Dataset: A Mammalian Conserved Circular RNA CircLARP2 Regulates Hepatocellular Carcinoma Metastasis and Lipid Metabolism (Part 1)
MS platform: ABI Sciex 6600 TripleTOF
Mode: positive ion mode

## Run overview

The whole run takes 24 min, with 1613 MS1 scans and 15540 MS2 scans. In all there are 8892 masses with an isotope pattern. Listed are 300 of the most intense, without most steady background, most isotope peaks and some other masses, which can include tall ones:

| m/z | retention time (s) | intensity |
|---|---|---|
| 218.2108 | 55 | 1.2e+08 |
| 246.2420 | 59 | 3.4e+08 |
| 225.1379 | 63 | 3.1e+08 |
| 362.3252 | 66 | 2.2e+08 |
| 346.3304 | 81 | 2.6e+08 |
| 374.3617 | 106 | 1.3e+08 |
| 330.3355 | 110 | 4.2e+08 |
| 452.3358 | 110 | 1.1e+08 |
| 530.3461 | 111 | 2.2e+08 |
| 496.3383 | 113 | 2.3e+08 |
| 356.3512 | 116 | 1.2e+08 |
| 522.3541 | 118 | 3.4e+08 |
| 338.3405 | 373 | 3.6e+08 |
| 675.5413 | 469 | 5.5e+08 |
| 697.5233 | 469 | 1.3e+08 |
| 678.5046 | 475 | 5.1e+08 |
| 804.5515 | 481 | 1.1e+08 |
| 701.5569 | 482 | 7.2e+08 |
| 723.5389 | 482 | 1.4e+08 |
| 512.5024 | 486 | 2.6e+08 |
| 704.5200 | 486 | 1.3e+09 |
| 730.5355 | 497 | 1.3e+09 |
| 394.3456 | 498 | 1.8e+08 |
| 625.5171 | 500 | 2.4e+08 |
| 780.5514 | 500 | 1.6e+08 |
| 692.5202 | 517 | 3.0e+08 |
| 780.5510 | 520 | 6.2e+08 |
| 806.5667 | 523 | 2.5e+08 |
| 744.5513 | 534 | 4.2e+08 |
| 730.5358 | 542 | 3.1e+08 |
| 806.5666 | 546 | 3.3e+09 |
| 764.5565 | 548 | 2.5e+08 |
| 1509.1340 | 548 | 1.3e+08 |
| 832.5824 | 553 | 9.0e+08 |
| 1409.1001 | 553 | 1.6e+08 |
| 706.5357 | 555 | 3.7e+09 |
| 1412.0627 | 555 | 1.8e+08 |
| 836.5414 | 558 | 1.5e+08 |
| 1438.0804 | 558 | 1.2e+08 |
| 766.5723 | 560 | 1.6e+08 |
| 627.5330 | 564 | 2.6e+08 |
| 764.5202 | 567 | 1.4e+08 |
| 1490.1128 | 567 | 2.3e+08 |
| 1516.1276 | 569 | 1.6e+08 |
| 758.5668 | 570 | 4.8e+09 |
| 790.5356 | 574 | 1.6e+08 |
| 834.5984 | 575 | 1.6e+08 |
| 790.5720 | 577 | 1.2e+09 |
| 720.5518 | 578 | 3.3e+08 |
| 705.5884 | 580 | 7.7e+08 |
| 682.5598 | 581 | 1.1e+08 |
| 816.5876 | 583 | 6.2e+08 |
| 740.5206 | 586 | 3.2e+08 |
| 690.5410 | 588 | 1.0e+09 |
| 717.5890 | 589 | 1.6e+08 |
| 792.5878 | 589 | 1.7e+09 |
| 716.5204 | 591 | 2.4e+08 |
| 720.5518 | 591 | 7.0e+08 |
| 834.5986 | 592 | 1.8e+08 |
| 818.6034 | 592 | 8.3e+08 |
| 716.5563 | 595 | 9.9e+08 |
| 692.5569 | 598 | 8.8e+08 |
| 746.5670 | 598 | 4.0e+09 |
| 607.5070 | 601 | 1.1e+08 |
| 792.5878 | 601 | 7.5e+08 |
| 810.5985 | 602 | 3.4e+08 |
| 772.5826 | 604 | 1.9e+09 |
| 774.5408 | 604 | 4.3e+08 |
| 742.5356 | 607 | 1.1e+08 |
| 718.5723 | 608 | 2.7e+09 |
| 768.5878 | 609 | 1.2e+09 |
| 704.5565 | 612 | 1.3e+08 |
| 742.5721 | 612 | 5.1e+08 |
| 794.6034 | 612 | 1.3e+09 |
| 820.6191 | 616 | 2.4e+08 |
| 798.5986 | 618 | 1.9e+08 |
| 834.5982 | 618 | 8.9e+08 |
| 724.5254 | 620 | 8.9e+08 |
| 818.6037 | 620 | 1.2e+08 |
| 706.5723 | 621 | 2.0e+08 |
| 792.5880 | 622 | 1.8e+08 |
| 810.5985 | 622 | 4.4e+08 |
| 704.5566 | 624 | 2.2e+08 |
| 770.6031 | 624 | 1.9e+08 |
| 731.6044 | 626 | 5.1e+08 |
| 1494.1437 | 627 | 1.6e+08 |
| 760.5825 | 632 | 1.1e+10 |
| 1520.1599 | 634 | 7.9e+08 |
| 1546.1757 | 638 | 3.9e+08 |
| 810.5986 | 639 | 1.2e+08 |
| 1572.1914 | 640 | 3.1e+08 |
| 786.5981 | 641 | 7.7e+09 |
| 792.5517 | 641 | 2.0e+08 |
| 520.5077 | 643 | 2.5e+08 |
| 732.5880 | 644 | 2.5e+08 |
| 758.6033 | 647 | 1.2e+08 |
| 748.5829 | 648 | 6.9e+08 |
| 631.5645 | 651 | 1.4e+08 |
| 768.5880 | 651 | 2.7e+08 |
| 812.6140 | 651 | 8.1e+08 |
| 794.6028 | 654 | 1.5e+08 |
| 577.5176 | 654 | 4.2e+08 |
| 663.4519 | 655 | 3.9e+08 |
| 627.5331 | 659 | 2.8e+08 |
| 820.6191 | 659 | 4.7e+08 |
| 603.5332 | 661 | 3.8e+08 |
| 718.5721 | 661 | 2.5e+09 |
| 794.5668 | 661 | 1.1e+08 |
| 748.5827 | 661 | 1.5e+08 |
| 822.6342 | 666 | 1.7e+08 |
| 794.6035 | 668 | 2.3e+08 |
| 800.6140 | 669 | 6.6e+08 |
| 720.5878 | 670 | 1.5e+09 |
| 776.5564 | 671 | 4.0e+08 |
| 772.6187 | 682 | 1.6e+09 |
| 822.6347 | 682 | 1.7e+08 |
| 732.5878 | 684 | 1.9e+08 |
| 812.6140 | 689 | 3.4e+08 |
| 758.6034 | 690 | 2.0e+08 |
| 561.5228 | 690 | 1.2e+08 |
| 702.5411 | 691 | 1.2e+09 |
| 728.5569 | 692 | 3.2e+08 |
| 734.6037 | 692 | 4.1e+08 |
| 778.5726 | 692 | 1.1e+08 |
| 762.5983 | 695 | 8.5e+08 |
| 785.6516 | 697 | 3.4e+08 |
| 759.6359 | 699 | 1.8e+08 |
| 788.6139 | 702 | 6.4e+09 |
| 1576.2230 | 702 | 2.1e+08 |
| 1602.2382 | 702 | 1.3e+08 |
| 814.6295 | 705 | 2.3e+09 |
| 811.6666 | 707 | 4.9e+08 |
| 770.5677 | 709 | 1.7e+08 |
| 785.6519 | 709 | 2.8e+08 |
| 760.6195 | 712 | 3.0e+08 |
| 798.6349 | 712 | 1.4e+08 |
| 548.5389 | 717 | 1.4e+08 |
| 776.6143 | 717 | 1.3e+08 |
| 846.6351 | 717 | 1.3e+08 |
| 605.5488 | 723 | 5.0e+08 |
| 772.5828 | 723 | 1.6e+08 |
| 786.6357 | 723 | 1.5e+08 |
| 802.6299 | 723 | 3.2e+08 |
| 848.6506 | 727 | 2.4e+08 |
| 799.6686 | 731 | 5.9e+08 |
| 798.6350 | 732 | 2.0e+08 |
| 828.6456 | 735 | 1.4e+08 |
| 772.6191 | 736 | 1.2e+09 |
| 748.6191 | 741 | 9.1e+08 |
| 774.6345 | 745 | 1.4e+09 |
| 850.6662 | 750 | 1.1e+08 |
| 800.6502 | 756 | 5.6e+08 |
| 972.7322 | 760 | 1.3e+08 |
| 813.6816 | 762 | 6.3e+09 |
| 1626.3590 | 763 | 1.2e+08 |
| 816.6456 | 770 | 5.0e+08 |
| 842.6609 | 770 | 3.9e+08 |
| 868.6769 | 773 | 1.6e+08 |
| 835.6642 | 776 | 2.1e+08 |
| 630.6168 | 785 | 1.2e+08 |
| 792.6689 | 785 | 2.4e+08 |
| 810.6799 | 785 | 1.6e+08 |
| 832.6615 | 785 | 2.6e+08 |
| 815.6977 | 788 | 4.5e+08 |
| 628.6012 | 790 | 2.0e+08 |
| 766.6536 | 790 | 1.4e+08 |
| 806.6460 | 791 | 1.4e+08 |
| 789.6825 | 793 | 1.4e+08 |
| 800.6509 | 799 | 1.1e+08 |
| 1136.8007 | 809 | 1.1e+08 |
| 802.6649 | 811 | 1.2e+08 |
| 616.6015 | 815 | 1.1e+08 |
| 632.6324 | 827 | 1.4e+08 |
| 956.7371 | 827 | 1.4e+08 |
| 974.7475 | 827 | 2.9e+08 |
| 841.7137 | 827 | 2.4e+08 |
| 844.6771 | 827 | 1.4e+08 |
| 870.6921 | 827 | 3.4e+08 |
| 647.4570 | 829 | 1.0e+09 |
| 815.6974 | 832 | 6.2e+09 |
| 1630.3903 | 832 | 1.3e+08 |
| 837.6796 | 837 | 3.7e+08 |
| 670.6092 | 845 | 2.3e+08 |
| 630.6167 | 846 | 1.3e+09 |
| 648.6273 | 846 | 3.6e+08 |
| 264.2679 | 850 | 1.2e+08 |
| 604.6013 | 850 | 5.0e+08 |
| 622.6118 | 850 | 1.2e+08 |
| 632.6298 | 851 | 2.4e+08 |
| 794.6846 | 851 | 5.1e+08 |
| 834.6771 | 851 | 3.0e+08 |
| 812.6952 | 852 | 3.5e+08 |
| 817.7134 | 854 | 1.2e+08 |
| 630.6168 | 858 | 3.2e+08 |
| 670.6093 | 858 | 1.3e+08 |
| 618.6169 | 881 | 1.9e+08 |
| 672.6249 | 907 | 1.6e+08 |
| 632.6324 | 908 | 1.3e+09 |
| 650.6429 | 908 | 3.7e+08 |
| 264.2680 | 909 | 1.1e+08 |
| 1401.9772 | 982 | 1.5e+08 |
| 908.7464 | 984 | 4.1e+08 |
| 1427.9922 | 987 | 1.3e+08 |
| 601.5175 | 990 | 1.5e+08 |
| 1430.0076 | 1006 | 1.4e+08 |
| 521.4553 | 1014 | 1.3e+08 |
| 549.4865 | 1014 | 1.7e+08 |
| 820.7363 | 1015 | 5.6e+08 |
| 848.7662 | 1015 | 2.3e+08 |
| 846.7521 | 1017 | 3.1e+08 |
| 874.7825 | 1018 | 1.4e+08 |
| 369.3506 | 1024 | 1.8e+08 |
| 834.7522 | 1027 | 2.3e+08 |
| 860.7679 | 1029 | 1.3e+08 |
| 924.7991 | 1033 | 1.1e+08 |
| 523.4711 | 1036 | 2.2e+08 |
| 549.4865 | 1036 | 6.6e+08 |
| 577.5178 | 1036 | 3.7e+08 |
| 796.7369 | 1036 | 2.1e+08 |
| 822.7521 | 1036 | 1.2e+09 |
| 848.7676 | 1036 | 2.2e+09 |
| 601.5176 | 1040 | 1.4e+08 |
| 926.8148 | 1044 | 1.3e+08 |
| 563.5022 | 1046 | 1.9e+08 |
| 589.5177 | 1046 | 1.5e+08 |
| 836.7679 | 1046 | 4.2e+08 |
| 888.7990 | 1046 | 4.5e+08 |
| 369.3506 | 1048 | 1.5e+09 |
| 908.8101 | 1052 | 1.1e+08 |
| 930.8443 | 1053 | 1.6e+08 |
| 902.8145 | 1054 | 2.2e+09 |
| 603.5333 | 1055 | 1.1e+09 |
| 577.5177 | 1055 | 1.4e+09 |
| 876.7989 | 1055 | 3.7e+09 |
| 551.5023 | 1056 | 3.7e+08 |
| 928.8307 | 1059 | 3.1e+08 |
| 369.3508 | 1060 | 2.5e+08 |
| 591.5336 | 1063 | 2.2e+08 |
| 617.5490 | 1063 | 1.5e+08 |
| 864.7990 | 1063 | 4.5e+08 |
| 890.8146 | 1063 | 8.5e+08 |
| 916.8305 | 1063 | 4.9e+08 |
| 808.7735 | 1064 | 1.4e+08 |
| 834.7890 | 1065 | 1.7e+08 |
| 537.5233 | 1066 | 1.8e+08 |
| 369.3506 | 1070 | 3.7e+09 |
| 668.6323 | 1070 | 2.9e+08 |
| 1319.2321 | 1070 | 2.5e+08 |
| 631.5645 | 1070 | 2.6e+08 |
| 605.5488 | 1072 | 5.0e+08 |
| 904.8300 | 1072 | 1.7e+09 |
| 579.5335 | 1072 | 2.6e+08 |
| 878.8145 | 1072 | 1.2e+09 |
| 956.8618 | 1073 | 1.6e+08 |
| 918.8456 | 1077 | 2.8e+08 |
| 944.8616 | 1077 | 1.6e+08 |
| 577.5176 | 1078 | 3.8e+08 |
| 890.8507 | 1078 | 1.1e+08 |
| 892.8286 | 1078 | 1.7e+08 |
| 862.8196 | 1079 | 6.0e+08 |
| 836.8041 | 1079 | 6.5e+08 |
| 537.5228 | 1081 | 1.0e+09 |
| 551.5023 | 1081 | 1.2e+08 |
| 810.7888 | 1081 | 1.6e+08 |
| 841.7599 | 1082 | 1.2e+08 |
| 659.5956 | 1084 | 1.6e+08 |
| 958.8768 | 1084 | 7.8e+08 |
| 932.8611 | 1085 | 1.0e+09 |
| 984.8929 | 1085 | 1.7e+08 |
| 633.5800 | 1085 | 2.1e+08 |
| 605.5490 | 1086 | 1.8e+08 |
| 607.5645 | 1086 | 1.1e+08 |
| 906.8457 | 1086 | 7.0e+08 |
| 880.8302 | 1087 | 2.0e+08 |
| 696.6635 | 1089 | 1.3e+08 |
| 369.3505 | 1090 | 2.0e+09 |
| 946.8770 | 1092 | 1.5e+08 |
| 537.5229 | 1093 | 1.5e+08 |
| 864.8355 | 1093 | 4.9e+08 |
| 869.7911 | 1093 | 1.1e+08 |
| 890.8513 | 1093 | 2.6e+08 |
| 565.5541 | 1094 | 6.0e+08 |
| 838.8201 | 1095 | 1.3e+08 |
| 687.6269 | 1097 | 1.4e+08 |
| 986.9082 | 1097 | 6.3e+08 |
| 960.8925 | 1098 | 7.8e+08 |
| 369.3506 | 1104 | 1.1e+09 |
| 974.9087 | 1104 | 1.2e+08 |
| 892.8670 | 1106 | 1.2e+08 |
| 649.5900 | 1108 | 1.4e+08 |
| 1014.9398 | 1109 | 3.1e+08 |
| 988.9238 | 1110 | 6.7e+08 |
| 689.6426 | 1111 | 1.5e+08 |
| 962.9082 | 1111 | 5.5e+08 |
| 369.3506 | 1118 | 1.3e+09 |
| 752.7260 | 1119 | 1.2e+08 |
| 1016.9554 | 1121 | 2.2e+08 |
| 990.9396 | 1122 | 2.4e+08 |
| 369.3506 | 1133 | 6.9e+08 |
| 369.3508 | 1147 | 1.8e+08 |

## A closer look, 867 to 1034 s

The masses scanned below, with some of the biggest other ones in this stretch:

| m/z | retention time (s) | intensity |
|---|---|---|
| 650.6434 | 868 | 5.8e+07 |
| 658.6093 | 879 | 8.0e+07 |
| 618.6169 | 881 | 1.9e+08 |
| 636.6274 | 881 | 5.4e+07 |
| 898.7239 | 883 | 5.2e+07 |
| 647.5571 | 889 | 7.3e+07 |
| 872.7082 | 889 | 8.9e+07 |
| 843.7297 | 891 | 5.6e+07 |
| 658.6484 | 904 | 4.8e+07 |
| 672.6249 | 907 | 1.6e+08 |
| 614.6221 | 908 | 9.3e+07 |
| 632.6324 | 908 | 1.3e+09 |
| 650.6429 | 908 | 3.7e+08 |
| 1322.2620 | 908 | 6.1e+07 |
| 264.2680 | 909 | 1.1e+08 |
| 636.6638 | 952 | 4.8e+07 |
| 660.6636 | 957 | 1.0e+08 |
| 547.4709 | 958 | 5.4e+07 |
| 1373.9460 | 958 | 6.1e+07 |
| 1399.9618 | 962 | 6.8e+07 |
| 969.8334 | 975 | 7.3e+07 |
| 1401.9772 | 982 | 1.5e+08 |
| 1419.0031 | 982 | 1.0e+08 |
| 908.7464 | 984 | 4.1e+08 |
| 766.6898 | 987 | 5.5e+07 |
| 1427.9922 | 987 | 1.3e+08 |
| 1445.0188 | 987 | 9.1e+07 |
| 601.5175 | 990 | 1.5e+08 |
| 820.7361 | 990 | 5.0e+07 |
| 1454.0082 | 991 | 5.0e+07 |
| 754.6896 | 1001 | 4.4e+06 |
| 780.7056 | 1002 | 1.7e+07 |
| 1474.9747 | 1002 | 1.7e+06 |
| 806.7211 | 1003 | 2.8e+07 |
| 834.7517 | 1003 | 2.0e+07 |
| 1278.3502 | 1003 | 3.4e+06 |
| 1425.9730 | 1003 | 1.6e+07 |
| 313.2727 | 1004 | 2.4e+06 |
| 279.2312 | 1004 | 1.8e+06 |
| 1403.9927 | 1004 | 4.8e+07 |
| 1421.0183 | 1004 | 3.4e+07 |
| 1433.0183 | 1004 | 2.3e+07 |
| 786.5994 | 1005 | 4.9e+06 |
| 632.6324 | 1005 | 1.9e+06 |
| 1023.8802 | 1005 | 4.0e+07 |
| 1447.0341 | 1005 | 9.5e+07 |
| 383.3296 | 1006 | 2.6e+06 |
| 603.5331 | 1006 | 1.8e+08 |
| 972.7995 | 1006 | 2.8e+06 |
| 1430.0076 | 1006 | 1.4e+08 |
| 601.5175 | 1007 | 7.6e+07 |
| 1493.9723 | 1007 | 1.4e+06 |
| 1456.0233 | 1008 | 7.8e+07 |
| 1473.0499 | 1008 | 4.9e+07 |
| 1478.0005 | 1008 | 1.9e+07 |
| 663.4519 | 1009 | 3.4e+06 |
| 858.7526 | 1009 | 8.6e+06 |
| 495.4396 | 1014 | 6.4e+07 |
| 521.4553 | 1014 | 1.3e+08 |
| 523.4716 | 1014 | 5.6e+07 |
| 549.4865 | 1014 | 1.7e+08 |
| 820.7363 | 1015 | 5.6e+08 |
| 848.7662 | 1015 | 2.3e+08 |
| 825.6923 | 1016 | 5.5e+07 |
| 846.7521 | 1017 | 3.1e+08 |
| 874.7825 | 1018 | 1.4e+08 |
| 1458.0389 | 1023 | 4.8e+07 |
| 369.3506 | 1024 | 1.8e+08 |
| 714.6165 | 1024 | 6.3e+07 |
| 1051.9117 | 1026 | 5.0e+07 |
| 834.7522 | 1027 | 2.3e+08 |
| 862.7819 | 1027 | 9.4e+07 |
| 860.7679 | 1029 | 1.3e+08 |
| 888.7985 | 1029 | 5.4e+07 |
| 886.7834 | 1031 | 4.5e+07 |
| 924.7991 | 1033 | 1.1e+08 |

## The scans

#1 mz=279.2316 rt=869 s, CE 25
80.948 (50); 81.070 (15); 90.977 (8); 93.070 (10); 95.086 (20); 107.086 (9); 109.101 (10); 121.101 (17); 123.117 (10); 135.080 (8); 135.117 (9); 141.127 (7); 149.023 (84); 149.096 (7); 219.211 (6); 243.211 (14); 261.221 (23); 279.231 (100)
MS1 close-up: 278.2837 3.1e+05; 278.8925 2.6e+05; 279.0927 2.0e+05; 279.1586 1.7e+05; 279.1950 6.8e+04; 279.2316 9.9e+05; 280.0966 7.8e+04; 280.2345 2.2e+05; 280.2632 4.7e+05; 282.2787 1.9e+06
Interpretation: The ion is C18H31O2+. Class: Fatty Acyls.
Annotated peaks:
  279.231 precursor
  261.221 C18H29O+
  243.211 C18H27+
  219.211 C16H27+
  149.096 C10H13O+
  141.127 C9H17O+
  135.117 C10H15+
  135.080 C9H11O+
  123.117 C9H15+
  121.101 C9H13+
  109.101 C8H13+
  107.086 C8H11+
  95.086 C7H11+
  93.070 C7H9+
  81.070 C6H9+

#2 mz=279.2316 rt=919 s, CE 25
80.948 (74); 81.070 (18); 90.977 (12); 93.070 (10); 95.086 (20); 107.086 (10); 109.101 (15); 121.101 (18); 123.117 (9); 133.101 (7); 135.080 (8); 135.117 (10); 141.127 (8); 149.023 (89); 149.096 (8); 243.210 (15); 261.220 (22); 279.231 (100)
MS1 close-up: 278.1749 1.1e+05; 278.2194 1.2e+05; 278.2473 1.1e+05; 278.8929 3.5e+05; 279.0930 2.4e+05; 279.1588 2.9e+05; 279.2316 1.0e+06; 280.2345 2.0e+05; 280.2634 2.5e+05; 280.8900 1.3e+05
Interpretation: The ion is C18H31O2+.

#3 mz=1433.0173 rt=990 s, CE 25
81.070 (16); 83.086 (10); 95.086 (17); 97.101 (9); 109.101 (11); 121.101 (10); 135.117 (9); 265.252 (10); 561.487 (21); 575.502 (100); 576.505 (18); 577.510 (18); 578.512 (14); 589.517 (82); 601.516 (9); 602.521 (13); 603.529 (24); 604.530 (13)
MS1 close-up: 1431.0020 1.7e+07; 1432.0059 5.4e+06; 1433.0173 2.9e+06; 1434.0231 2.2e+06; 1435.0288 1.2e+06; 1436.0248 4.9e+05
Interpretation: Fragments with one fitting formula: 135.117 C10H15+, 121.101 C9H13+, 109.101 C8H13+, 97.101 C7H13+, 95.086 C7H11+, 83.086 C6H11+, 81.070 C6H9+. No confident formula. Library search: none.

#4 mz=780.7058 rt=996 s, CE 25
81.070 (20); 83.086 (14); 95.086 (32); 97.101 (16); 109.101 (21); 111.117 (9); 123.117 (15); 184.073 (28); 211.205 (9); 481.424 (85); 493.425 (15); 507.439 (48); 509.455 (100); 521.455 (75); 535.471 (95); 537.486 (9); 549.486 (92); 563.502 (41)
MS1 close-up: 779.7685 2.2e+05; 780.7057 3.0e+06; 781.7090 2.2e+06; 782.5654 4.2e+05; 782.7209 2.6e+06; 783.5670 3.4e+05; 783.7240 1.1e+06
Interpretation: triacylglycerol; TG 45:1; C48H90O6; [M+NH4]+.
Annotated peaks:
  549.486 C35H65O4+
  537.486 C34H65O4+
  535.471 C34H63O4+
  521.455 C33H61O4+
  509.455 C32H61O4+
  507.439 C32H59O4+
  493.425 C31H57O4+
  481.424 C30H57O4+
  211.205 C14H27O+
  123.117 C9H15+
  111.117 C8H15+
  109.101 C8H13+
  97.101 C7H13+
  95.086 C7H11+
  83.086 C6H11+
  81.070 C6H9+

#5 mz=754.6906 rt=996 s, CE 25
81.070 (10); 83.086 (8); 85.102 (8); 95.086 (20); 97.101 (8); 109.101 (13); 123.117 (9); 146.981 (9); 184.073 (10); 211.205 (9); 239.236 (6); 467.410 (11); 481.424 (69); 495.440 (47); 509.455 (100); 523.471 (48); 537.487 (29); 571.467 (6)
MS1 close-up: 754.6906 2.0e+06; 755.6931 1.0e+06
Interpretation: [M+NH4]+ of TG 43:0, C46H88O6 (rule-based lipid annotation).
Annotated peaks:
  537.487 C34H65O4+
  523.471 C33H63O4+
  509.455 C32H61O4+
  495.440 C31H59O4+
  481.424 C30H57O4+
  467.410 C29H55O4+
  239.236 C16H31O+
  211.205 C14H27O+
  123.117 C9H15+
  109.101 C8H13+
  97.101 C7H13+
  95.086 C7H11+
  85.102 C6H13+
  83.086 C6H11+
  81.070 C6H9+

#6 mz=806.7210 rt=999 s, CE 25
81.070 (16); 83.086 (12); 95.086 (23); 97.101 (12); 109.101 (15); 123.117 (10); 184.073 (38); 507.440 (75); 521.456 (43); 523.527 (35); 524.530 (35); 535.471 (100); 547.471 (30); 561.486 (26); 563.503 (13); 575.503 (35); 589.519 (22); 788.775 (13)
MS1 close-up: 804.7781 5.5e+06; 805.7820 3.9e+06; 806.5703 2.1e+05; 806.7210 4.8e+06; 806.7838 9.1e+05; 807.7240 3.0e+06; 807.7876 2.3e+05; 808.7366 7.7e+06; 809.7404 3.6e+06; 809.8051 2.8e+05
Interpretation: Level 3: TG 47:2 | C50H92O6 | [M+NH4]+.
Annotated peaks:
  589.519 C38H69O4+
  575.503 C37H67O4+
  563.503 C36H67O4+
  561.486 C36H65O4+
  547.471 C35H63O4+
  535.471 C34H63O4+
  521.456 C33H61O4+
  507.440 C32H59O4+
  123.117 C9H15+
  109.101 C8H13+
  97.101 C7H13+
  95.086 C7H11+
  83.086 C6H11+
  81.070 C6H9+

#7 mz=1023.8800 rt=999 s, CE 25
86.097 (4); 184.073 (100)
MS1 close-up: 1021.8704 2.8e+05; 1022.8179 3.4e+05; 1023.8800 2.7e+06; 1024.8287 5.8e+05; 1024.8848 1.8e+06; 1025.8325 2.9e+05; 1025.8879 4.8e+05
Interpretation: Tentatively CCCCCCCCC=CCCCCCC(=O)NC(COP(=O)([O-])OCC[N+](C)(C)C)C(C=CCCCCCCCCCCC)OC(=O)CCCCCCCCCCCCCCCCCCCCCCC or a related isomer (C61H119N2O7P, [M+H]+).
Annotated peaks:
  184.073 C5H15NO4P+
  86.097 C5H12N+

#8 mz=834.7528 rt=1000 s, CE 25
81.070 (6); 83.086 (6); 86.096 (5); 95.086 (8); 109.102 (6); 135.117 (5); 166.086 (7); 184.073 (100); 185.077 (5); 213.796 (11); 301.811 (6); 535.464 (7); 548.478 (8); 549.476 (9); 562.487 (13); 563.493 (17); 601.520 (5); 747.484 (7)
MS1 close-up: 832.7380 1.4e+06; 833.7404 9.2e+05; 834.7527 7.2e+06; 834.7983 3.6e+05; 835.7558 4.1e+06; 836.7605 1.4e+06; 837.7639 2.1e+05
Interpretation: Fragments with one fitting formula: 109.102 C8H13+, 95.086 C7H11+, 83.086 C6H11+, 81.070 C6H9+. No confident formula. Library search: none.

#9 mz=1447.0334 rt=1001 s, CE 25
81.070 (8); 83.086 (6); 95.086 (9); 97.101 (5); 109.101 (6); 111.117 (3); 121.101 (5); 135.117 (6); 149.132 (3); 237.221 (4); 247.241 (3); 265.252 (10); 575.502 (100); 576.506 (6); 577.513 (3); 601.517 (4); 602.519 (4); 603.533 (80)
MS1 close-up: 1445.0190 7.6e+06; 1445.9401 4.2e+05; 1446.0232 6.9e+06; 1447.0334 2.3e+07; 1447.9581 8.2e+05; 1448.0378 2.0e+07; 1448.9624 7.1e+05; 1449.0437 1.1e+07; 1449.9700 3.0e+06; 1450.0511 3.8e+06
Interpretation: The ion is C79H150NO17P2+. Some main peaks are unassigned, so the spectrum may be mixed.

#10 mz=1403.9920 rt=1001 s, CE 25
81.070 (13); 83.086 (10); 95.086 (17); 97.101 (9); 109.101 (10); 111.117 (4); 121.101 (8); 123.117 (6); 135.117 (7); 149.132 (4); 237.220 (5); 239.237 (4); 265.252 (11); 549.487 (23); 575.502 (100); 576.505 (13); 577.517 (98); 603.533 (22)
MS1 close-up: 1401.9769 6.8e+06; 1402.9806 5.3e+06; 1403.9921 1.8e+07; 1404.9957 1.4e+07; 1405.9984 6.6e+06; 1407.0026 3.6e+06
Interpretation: The ion is C77H145O17P2+. Some main peaks are unassigned, so the spectrum may be mixed.

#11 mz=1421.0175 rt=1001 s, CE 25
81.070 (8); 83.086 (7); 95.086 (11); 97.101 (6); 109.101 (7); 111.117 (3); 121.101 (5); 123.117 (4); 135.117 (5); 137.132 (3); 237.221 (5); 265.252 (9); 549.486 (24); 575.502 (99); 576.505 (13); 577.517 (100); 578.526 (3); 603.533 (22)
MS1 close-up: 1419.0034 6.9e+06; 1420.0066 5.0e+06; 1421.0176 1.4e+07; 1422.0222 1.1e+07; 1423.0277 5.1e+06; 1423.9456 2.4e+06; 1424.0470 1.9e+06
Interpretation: Appears at about the same time as scan 10, and the two masses fit one molecule, C77H144O17P2, as [M+H]+ there and [M+NH4]+ here. That would make the ion C77H148NO17P2+.

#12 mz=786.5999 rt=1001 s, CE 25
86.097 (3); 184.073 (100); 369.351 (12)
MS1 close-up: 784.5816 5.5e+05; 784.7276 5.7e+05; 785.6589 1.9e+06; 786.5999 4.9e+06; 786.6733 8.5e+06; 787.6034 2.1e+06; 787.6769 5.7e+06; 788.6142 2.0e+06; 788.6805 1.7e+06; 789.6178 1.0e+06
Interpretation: The ion is C44H85NO8P+. Class: Glycerophospholipids.
Annotated peaks:
  369.351 C27H45+
  184.073 C5H15NO4P+

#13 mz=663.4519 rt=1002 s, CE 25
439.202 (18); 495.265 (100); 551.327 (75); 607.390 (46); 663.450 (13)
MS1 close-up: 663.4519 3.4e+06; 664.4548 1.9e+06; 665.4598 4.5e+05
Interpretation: Neutral formula C42H63O4P ([M+H]+); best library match Tris(2,4-di-tert-butylphenyl)phosphate, SMILES CC(C)(C)c1ccc(OP(=O)(Oc2ccc(C(C)(C)C)cc2C(C)(C)C)Oc2ccc(C(C)(C)C)cc2C(C)(C)C)c(C(C)(C)C)c1. Isomers are not excluded. (Organic phosphoric acids and derivatives).
Annotated peaks:
  663.450 precursor
  607.390 C38H56O4P+
  551.327 C34H48O4P+
  495.265 C30H40O4P+
  439.202 C26H32O4P+

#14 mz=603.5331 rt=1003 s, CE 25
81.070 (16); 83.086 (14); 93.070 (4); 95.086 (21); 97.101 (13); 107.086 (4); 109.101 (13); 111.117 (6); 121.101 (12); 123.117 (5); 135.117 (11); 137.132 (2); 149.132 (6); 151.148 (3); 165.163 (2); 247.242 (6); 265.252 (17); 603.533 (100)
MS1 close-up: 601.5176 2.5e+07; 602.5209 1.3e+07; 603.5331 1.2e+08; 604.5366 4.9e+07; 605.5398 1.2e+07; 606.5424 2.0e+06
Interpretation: The ion is C39H71O4+. Class: Glycerolipids.
Annotated peaks:
  603.533 precursor
  265.252 C18H33O+
  247.242 C18H31+
  165.163 C12H21+
  151.148 C11H19+
  149.132 C11H17+
  137.132 C10H17+
  135.117 C10H15+
  123.117 C9H15+
  121.101 C9H13+
  111.117 C8H15+
  109.101 C8H13+
  107.086 C8H11+
  97.101 C7H13+
  95.086 C7H11+
  93.070 C7H9+
  83.086 C6H11+
  81.070 C6H9+

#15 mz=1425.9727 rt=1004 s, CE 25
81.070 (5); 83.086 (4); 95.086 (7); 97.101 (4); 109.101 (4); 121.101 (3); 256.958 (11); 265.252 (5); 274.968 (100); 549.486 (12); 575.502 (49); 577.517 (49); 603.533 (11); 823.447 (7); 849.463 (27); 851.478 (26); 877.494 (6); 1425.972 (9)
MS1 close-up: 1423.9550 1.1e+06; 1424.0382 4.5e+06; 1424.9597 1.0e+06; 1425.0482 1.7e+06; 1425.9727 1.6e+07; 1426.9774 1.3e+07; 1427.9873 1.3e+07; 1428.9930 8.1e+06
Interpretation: Elutes with scan 10, and together they fit one molecule, C77H144O17P2, as [M+H]+ there and [M+Na]+ here. Tentatively the lipid CL 68:3 (C77H144O17P2, [M+Na]+). Some main peaks are unassigned, so the spectrum may be mixed.

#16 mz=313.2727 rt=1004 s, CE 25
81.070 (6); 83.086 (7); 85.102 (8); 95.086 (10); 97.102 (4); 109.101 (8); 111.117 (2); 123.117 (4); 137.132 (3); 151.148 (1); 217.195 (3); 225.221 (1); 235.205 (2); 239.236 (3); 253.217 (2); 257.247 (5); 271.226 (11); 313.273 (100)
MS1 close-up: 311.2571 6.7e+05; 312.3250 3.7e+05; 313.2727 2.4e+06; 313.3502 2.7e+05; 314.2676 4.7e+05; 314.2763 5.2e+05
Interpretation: The ion is C19H37O3+. May be an in-source fragment.
Annotated peaks:
  313.273 precursor
  271.226 C16H31O3+
  257.247 C16H33O2+
  253.217 C16H29O2+
  239.236 C16H31O+
  235.205 C16H27O+
  225.221 C15H29O+
  217.195 C16H25+
  151.148 C11H19+
  137.132 C10H17+
  123.117 C9H15+
  111.117 C8H15+
  109.101 C8H13+
  97.102 C7H13+
  95.086 C7H11+
  85.102 C6H13+
  83.086 C6H11+
  81.070 C6H9+

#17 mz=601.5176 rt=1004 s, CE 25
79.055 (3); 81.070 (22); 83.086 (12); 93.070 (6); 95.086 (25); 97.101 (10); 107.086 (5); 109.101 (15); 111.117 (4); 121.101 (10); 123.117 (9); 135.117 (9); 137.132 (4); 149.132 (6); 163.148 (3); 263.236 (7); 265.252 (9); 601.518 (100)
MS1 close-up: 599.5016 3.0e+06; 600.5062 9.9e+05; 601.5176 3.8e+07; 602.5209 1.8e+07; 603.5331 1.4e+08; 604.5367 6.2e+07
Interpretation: The ion is C39H69O4+. Class: Glycerolipids.
Annotated peaks:
  601.518 precursor
  265.252 C18H33O+
  263.236 C18H31O+
  163.148 C12H19+
  149.132 C11H17+
  137.132 C10H17+
  135.117 C10H15+
  123.117 C9H15+
  121.101 C9H13+
  111.117 C8H15+
  109.101 C8H13+
  107.086 C8H11+
  97.101 C7H13+
  95.086 C7H11+
  93.070 C7H9+
  83.086 C6H11+
  81.070 C6H9+
  79.055 C6H7+

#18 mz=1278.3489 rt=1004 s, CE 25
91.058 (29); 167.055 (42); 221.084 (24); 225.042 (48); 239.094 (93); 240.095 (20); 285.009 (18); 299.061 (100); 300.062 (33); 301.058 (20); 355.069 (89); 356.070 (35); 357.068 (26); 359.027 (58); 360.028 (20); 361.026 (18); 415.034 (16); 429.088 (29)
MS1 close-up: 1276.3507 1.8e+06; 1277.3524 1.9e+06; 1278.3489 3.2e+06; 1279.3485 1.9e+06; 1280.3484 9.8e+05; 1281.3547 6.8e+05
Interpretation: Likely siloxane background ion.

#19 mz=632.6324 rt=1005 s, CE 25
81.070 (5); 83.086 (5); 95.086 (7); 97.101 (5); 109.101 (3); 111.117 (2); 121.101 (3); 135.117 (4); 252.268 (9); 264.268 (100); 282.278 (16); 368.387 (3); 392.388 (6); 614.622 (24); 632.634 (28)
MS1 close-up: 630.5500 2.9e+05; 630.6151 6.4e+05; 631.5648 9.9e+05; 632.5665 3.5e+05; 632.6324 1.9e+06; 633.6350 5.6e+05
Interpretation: The ion is C42H82NO2+. Class: Sphingolipids.
Annotated peaks:
  632.634 precursor
  614.622 C42H80NO+
  392.388 C26H50NO+
  282.278 C18H36NO+
  264.268 C18H34N+
  252.268 C17H34N+
  97.101 C7H13+
  95.086 C7H11+
  83.086 C6H11+
  81.070 C6H9+

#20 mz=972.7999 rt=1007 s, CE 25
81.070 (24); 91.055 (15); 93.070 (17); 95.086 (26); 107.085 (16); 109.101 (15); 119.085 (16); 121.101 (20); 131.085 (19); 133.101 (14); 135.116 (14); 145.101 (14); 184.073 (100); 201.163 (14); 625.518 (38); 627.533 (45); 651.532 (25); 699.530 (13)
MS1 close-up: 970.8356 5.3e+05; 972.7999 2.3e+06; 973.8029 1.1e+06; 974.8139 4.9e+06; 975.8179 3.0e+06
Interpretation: Best formula C63H102O6 as [M+NH4]+; not identified further.
Annotated peaks:
  627.533 C41H71O4+
  625.518 C41H69O4+
  201.163 C15H21+
  145.101 C11H13+
  135.116 C10H15+
  133.101 C10H13+
  131.085 C10H11+
  121.101 C9H13+
  119.085 C9H11+
  109.101 C8H13+
  107.085 C8H11+
  95.086 C7H11+
  93.070 C7H9+
  91.055 C7H7+
  81.070 C6H9+

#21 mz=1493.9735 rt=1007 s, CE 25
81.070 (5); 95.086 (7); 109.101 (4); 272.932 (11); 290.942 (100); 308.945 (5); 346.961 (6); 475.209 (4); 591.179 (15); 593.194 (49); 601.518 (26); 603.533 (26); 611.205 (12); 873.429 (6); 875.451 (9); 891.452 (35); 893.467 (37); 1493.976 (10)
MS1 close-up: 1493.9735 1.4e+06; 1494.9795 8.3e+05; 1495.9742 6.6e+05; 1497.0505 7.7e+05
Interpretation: The ion is C81H148KO17P2+. This ion alone may not settle the call. Some main peaks are unassigned, so the spectrum may be mixed.

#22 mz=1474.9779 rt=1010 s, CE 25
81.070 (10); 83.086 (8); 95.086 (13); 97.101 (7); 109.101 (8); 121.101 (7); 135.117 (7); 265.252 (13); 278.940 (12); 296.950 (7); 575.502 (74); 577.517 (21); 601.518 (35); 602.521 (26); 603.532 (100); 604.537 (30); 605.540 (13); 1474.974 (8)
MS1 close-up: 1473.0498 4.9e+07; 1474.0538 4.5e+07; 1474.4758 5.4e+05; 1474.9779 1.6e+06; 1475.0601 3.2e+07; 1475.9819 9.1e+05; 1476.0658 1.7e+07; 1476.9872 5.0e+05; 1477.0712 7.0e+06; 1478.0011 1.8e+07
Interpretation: Fragments with one fitting formula: 135.117 C10H15+, 121.101 C9H13+, 109.101 C8H13+, 97.101 C7H13+, 95.086 C7H11+, 83.086 C6H11+, 81.070 C6H9+. No confident formula. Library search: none. The spectrum may be mixed.

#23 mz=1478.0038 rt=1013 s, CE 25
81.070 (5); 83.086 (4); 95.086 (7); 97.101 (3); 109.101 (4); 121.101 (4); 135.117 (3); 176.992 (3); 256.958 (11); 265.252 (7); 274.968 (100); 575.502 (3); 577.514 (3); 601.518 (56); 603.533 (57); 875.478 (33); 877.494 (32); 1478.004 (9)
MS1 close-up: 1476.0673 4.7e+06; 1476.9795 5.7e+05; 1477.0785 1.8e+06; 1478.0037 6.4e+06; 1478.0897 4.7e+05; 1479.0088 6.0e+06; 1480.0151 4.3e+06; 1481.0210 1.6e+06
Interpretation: Tentatively the lipid CL 72:5 (C81H148O17P2, [M+Na]+). Some main peaks are unassigned, so the spectrum may be mixed.

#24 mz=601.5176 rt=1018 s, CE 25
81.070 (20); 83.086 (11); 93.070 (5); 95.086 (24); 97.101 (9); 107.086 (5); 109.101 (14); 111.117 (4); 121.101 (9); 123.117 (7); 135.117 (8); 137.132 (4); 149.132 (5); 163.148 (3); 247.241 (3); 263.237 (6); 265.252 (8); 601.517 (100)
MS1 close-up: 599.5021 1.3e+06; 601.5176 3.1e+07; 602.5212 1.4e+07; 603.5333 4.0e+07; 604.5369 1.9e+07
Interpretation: The ion is C39H69O4+. Class: Glycerolipids.
Annotated peaks:
  601.517 precursor
  265.252 C18H33O+
  263.237 C18H31O+
  247.241 C18H31+
  163.148 C12H19+
  149.132 C11H17+
  137.132 C10H17+
  135.117 C10H15+
  123.117 C9H15+
  121.101 C9H13+
  111.117 C8H15+
  109.101 C8H13+
  107.086 C8H11+
  97.101 C7H13+
  95.086 C7H11+
  93.070 C7H9+
  83.086 C6H11+
  81.070 C6H9+

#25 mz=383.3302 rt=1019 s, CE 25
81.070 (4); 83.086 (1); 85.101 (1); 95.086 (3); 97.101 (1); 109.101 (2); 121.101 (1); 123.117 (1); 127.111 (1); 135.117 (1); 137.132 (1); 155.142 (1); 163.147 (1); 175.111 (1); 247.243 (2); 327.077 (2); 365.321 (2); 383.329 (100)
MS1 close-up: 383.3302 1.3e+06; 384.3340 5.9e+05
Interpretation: The ion is C27H43O+. Class: Steroids and steroid derivatives.
Annotated peaks:
  383.329 precursor
  365.321 C27H41+
  247.243 C18H31+
  175.111 C12H15O+
  163.147 C12H19+
  137.132 C10H17+
  135.117 C10H15+
  127.111 C8H15O+
  123.117 C9H15+
  121.101 C9H13+
  109.101 C8H13+
  97.101 C7H13+
  95.086 C7H11+
  85.101 C6H13+
  83.086 C6H11+
  81.070 C6H9+

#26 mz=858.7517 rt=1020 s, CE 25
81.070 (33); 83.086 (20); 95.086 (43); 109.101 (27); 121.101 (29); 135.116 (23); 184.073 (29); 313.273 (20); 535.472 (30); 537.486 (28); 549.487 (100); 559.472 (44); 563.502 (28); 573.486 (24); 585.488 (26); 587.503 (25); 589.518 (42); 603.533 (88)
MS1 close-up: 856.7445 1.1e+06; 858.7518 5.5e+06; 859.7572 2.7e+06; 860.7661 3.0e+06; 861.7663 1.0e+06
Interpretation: Likely formula C54H96O6 ([M+NH4]+, ion C54H100NO6+). Class: Glycerolipids.
Annotated peaks:
  603.533 C39H71O4+
  589.518 C38H69O4+
  587.503 C38H67O4+
  585.488 C38H65O4+
  559.472 C36H63O4+
  549.487 C35H65O4+
  535.472 C34H63O4+
  313.273 C19H37O3+
  135.116 C10H15+
  121.101 C9H13+
  109.101 C8H13+
  95.086 C7H11+
  83.086 C6H11+
  81.070 C6H9+

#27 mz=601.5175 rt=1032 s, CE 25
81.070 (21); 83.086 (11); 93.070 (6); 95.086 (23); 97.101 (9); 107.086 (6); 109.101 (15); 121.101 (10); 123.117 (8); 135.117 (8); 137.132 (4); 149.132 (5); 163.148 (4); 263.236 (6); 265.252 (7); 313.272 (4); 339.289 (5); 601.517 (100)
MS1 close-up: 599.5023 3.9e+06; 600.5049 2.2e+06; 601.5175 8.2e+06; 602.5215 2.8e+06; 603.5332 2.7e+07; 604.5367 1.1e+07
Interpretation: The ion is C39H69O4+. Class: Glycerolipids.
Annotated peaks:
  601.517 precursor
  339.289 C21H39O3+
  265.252 C18H33O+
  263.236 C18H31O+
  163.148 C12H19+
  149.132 C11H17+
  137.132 C10H17+
  135.117 C10H15+
  123.117 C9H15+
  121.101 C9H13+
  109.101 C8H13+
  107.086 C8H11+
  97.101 C7H13+
  95.086 C7H11+
  93.070 C7H9+
  83.086 C6H11+
  81.070 C6H9+

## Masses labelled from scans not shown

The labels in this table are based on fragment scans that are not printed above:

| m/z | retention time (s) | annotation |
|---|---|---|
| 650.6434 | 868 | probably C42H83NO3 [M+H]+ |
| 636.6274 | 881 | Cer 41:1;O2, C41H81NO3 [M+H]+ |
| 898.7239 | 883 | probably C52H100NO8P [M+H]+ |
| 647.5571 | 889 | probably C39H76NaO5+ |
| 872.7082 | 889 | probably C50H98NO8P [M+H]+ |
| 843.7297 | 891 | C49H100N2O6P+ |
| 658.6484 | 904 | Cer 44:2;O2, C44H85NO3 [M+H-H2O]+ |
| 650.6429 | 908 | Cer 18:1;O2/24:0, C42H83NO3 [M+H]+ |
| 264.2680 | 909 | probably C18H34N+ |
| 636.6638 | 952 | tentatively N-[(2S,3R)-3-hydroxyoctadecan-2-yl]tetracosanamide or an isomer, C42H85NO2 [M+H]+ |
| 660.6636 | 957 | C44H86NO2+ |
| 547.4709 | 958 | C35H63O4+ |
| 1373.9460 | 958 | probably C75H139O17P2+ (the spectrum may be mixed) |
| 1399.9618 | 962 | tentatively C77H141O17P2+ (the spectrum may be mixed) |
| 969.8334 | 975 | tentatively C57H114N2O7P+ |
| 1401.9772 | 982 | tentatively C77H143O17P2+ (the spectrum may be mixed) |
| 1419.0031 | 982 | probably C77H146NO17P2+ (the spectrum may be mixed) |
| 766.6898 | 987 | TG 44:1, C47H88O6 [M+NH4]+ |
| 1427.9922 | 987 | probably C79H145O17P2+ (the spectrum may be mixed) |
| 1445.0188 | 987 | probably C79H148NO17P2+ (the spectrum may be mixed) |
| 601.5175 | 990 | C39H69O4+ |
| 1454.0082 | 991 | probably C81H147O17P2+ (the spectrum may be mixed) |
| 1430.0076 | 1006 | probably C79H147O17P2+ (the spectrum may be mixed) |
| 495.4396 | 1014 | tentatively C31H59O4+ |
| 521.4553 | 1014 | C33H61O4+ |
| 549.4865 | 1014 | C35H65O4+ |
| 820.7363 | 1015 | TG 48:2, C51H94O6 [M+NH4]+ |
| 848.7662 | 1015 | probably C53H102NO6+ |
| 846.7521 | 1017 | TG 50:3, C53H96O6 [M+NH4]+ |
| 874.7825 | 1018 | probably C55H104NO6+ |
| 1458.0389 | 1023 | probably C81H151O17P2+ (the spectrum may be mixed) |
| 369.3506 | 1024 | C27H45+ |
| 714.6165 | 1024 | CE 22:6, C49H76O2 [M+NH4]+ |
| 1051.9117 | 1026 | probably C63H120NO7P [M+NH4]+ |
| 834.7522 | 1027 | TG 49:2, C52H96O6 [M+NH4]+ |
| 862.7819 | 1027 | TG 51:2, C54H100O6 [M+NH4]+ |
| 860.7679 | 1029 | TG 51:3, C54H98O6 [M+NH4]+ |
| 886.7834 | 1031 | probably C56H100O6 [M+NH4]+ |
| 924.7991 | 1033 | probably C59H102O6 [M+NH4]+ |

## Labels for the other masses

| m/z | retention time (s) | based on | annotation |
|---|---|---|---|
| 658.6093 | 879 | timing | probably [M+Na]+ of the molecule that gives 636.6274 (Cer 41:1;O2) |
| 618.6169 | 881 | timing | probably [M+H-H2O]+ of the molecule that gives 636.6274 (Cer 41:1;O2) |
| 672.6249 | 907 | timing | probably [M+Na]+ of the molecule that gives 650.6429 (Cer 18:1;O2/24:0) |
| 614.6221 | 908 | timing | probably [M+H-2H2O]+ of the molecule that gives 650.6429 (Cer 18:1;O2/24:0) |
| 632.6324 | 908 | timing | probably [M+H-H2O]+ of the molecule that gives 650.6429 (Cer 18:1;O2/24:0) |
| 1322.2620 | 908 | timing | probably [2M+Na]+ of the molecule that gives 650.6429 (Cer 18:1;O2/24:0) |
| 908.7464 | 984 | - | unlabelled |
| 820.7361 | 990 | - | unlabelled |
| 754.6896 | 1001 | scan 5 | TG 43:0, C46H88O6 [M+NH4]+ |
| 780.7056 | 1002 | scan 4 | TG 45:1, C48H90O6 [M+NH4]+ |
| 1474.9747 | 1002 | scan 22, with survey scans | probably an isotope peak of 1473.9680 |
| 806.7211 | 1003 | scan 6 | TG 47:2, C50H92O6 [M+NH4]+ |
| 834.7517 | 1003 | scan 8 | unlabelled |
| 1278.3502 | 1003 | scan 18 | probably a siloxane background ion |
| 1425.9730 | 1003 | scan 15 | tentatively CL 68:3, C77H144O17P2 [M+Na]+ (the spectrum may be mixed) |
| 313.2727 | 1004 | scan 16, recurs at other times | C19H37O3+ (perhaps background, or a peak's tail) |
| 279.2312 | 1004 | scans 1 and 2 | C18H31O2+ |
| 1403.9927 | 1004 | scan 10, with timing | probably [M+H]+ of the molecule that gives 1425.9730 (tentatively CL 68:3) |
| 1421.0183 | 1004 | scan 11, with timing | probably [M+NH4]+ of the molecule that gives 1425.9730 (tentatively CL 68:3) |
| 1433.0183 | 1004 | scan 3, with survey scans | probably an isotope peak of 1430.0076 |
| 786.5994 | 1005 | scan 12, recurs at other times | C44H85NO8P+ (perhaps background, or a peak's tail) |
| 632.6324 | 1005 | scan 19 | C42H82NO2+ |
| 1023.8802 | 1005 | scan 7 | tentatively CCCCCCCCC=CCCCCCC(=O)NC(COP(=O)([O-])OCC[N+](C)(C)C)C(C=CCCCCCCCCCCC)OC(=O)CCCCCCCCCCCCCCCCCCCCCCC or an isomer, C61H119N2O7P [M+H]+ |
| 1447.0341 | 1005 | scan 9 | probably C79H150NO17P2+ (the spectrum may be mixed) |
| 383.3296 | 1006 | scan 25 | C27H43O+ |
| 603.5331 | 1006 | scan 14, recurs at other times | C39H71O4+ (perhaps background, or a peak's tail) |
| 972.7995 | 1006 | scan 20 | probably C63H102O6 [M+NH4]+ |
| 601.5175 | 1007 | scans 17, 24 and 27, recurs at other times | C39H69O4+ (perhaps background, or a peak's tail) |
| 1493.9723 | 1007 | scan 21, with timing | probably [M+K]+ of the molecule that gives 1478.0005 (tentatively CL 72:5) |
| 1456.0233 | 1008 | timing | probably [M+H]+ of the molecule that gives 1478.0005 (tentatively CL 72:5) |
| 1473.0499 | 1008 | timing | probably [M+NH4]+ of the molecule that gives 1478.0005 (tentatively CL 72:5) |
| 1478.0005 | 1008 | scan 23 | tentatively CL 72:5, C81H148O17P2 [M+Na]+ (the spectrum may be mixed) |
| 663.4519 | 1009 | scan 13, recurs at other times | putatively Tris(2,4-di-tert-butylphenyl)phosphate, C42H63O4P [M+H]+, usually a lab contaminant (perhaps background, or a peak's tail) |
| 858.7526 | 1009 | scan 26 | probably C54H96O6 [M+NH4]+ |
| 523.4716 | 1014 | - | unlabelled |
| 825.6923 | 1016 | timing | probably [M+Na]+ of the molecule that gives 820.7363 (TG 48:2) |
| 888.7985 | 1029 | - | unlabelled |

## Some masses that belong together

- At 881 s, 3 masses probably come from one molecule, Cer 41:1;O2 (C41H81NO3): 636.6274 [M+H]+, 658.6093 [M+Na]+ and 618.6169 [M+H-H2O]+.
- At 908 s, 5 masses probably come from one molecule, Cer 18:1;O2/24:0 (C42H83NO3): 650.6429 [M+H]+, 672.6249 [M+Na]+, 632.6324 [M+H-H2O]+, 614.6221 [M+H-2H2O]+ and 1322.2620 [2M+Na]+.
- At 1003 s, 3 masses probably come from one molecule, tentatively CL 68:3 (C77H144O17P2): 1425.9730 [M+Na]+, 1403.9927 [M+H]+ and 1421.0183 [M+NH4]+.
- At 1008 s, 4 masses probably come from one molecule, tentatively CL 72:5 (C81H148O17P2): 1478.0005 [M+Na]+, 1456.0233 [M+H]+, 1473.0499 [M+NH4]+ and 1493.9723 [M+K]+.
- At 1015 s, 2 masses probably come from one molecule, TG 48:2 (C51H94O6): 820.7363 [M+NH4]+ and 825.6923 [M+Na]+.